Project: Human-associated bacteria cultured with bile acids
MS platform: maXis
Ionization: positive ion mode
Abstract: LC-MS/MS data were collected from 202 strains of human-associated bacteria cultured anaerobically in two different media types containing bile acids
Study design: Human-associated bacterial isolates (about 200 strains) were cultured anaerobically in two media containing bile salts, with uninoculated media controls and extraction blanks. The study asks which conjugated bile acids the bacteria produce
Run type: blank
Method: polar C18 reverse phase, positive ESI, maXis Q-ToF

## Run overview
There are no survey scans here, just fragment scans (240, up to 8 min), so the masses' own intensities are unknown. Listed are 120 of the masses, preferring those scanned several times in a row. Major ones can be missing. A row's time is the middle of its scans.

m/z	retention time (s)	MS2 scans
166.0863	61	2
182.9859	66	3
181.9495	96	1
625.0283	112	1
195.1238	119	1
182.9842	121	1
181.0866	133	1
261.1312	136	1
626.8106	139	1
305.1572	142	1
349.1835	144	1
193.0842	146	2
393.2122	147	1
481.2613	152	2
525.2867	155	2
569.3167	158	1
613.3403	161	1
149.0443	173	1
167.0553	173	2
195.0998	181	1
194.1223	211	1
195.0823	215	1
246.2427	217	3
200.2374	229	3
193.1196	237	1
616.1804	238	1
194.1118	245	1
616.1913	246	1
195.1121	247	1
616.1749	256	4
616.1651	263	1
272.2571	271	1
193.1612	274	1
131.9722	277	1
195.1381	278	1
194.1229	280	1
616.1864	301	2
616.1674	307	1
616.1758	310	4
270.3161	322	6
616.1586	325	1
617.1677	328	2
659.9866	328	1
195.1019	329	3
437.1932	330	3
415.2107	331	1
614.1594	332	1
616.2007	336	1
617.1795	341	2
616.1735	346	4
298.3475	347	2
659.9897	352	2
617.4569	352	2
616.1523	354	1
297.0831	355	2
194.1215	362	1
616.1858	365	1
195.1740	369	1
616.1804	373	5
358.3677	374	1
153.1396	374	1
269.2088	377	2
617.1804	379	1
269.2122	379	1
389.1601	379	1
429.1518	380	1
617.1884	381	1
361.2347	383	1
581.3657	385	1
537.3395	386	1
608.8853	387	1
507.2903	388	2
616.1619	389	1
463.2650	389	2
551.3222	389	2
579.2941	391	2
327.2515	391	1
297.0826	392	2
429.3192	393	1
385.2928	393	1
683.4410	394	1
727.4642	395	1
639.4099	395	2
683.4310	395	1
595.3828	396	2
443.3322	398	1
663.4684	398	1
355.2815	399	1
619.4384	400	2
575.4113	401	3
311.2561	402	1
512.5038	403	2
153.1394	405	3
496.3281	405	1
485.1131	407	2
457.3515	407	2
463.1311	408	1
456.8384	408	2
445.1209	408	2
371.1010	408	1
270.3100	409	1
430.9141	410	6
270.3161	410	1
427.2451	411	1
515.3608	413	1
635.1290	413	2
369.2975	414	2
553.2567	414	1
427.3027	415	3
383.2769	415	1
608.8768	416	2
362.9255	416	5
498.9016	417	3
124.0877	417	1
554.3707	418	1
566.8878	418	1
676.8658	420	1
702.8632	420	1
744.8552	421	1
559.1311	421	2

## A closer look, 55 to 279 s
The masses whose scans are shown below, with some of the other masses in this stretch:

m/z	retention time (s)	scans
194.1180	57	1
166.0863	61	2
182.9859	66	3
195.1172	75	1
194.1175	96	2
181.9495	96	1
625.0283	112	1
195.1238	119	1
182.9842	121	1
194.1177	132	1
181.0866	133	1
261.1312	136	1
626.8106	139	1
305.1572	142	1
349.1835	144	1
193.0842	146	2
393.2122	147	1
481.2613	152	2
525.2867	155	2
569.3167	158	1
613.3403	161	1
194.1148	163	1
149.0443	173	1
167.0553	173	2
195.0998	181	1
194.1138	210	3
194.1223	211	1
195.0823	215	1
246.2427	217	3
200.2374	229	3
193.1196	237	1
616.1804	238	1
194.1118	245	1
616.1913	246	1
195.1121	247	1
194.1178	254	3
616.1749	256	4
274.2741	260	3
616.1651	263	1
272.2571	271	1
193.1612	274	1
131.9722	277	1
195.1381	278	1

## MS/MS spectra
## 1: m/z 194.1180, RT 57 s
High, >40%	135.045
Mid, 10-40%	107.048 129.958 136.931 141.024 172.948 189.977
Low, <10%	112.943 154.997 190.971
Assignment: Ion formula C11H16NO2+; adduct and structure open.

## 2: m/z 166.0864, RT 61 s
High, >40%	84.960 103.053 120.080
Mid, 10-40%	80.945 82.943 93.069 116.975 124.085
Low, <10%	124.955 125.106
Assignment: Likely formula C9H11NO2 ([M+H]+, ion C9H12NO2+). Much of the strong signal is not assigned to this ion.

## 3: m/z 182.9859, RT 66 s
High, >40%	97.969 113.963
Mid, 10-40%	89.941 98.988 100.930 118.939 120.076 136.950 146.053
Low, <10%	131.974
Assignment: Likely inorganic or metal-containing ion. (p = 0.65)

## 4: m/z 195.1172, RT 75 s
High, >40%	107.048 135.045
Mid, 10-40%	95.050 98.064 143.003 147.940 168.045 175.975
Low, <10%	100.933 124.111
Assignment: Unknown.

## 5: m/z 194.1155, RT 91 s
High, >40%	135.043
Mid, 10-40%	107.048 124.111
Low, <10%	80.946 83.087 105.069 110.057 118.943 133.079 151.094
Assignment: Small ions: 124.111 C8H14N+, 105.069 C8H9+.

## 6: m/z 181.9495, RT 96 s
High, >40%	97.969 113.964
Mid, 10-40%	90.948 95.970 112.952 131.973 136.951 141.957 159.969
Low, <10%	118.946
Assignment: Likely inorganic or metal-containing ion. (p = 0.80)

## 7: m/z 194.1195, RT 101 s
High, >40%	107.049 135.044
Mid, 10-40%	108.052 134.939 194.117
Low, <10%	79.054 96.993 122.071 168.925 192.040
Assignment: Small ions: 107.049 C7H7O+.

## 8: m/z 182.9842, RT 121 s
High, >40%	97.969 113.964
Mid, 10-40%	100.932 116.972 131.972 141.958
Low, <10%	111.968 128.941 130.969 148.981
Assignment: Likely inorganic or metal-containing ion. (p = 0.80)

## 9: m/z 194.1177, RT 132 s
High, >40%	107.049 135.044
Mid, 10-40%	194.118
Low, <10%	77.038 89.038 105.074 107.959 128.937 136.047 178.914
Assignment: Ion formula C11H16NO2+; adduct and structure open. This scan alone may not settle the call. (p = 0.98).
Peak formulas, by exact mass:
107.049: C7H7O+
135.044: C8H7O2+
194.118: precursor

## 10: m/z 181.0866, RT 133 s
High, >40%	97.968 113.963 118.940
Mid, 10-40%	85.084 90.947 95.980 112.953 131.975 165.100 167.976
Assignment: Unassigned.

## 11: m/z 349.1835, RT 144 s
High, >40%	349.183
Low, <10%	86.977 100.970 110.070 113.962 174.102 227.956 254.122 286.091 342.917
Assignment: Ion formula probably C18H23F2N4O+. This scan alone may not settle the call.

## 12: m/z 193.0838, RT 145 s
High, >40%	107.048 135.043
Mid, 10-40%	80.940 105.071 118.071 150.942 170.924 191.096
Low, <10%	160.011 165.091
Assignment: Ion formula probably C9H14NaO3+. This scan alone may not settle the call.

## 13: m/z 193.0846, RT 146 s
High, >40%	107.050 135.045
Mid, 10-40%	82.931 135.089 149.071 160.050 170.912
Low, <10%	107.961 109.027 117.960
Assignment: Ion formula C11H13O3+; adduct and structure open. This scan alone may not settle the call.

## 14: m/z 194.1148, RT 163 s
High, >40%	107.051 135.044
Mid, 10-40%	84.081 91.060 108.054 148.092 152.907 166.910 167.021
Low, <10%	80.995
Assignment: Small ions: 84.081 C5H10N+.

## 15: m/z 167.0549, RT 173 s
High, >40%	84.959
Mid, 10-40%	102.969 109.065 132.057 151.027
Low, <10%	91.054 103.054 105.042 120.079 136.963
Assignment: Ion formula probably C5H11O6+. This scan alone may not settle the call. Much of the strong signal is not assigned to this ion.

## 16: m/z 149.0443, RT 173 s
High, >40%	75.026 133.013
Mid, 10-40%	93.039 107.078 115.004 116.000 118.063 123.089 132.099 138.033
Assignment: Ion formula probably C5H9O5+. Much of the strong signal is not assigned to this ion.

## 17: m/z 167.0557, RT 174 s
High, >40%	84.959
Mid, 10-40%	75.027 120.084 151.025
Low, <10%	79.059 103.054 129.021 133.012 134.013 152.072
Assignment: Ion formula probably C5H11O6+. This scan alone may not settle the call. Much of the strong signal is not assigned to this ion.

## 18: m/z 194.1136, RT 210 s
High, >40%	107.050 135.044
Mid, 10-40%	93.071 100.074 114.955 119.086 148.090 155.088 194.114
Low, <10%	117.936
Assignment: Small ions: 119.086 C9H11+.

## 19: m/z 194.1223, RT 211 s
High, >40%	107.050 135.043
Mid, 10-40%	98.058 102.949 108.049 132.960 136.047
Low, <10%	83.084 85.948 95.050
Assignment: Unassigned.

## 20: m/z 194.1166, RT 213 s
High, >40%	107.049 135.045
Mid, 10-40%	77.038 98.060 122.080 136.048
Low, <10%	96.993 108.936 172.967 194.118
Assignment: Ion formula C11H16NO2+; adduct and structure open. This scan alone may not settle the call. (p = 0.97).
Candidates, with the chance of each:
13% (4-carboxyphenyl)methyl-trimethylazanium, C[N+](C)(C)Cc1ccc(C(=O)O)cc1 as [M]+
3% 2-phenyl-2-(trimethylazaniumyl)acetate, C[N+](C)(C)C(C(=O)[O-])c1ccccc1 as [M+H]+
3% C[N+](C)(C)CC(=O)c1ccc(O)cc1 as [M]+ (in silico)
81% something else
Peak formulas, by exact mass:
77.038: C6H5+
98.060: C5H8NO+
107.049: C7H7O+
135.045: C8H7O2+
194.118: precursor

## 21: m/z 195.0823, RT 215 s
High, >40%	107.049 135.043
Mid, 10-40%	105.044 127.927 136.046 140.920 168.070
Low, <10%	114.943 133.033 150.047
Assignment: Precursor loses HCN to 168.070.

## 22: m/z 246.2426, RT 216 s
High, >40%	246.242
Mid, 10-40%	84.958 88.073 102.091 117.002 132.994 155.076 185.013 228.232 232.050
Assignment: Ion formula C14H32NO2+; adduct and structure open.

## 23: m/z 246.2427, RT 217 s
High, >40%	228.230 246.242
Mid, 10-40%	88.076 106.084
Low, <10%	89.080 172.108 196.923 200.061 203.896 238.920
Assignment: Ion formula C14H32NO2+; adduct and structure open. This scan alone may not settle the call.

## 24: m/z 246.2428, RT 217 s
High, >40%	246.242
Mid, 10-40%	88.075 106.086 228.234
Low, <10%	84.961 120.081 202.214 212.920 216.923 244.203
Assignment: Ion formula C14H32NO2+; adduct and structure open. This scan alone may not settle the call.

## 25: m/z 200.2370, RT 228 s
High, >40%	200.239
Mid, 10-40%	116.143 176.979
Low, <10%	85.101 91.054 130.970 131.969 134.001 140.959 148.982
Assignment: Small ions: 116.143 C7H18N+, 85.101 C6H13+.

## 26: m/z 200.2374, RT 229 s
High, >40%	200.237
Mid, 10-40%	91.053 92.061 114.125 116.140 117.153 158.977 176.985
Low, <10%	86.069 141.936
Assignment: Ion formula probably C13H30N+.

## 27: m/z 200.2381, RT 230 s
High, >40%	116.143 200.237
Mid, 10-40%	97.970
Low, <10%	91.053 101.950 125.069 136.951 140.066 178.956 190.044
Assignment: Ion formula probably C13H30N+.

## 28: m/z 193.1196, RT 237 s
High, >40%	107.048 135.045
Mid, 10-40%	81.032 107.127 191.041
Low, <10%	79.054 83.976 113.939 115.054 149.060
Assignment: Unknown.

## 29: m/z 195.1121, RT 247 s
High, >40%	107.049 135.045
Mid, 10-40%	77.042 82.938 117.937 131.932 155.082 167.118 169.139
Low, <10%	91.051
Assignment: Ion formula C10H15N2O2+; adduct and structure open. This scan alone may not settle the call.

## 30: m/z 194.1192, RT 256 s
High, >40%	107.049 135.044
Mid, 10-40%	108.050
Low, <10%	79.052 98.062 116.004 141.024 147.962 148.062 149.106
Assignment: Small ions: 107.049 C7H7O+.

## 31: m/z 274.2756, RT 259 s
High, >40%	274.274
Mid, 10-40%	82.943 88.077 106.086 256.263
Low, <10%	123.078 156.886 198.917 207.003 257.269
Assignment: Ion formula C16H36NO2+; adduct and structure open. This scan alone may not settle the call.

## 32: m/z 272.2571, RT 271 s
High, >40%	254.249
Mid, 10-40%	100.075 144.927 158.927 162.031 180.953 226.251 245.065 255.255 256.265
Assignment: Ion formula C16H34NO2+; adduct and structure open. This scan alone may not settle the call.

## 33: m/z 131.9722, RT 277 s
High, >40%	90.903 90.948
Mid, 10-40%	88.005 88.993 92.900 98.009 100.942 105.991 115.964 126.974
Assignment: No annotation.

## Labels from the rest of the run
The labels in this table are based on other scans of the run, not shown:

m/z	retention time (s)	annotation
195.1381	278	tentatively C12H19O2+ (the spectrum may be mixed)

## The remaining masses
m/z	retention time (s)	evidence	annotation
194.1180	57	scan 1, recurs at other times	probably C11H16NO2+ (perhaps background, or a peak's tail)
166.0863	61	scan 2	probably C9H11NO2 [M+H]+ (the spectrum may be mixed)
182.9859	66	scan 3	probably an inorganic or metal-containing ion
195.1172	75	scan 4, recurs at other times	unassigned (perhaps background, or a peak's tail)
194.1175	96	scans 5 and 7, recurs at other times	unassigned (perhaps background, or a peak's tail)
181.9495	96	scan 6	probably an inorganic or metal-containing ion
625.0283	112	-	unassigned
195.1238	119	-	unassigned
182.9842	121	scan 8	probably an inorganic or metal-containing ion
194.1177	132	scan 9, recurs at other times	probably C11H16NO2+ (perhaps background, or a peak's tail)
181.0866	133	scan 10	unassigned
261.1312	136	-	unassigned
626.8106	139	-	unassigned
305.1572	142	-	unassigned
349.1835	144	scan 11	tentatively C18H23F2N4O+
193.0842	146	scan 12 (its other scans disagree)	tentatively C9H14NaO3+
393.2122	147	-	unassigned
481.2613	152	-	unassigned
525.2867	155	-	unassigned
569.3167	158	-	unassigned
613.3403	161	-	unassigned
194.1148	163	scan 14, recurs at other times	unassigned (perhaps background, or a peak's tail)
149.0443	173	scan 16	tentatively C5H9O5+ (the spectrum may be mixed)
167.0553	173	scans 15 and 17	tentatively C5H11O6+ (the spectrum may be mixed)
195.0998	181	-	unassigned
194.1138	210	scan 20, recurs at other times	probably C11H16NO2+ (perhaps background, or a peak's tail)
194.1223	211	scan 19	unassigned
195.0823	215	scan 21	unassigned
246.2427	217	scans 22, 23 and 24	probably C14H32NO2+
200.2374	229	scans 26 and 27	tentatively C13H30N+
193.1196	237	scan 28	unassigned
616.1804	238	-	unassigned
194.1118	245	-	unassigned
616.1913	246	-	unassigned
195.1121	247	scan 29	probably C10H15N2O2+
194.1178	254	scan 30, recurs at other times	unassigned (perhaps background, or a peak's tail)
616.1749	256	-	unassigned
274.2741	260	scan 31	probably C16H36NO2+
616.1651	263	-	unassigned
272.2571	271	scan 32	probably C16H34NO2+
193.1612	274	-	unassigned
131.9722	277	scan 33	unassigned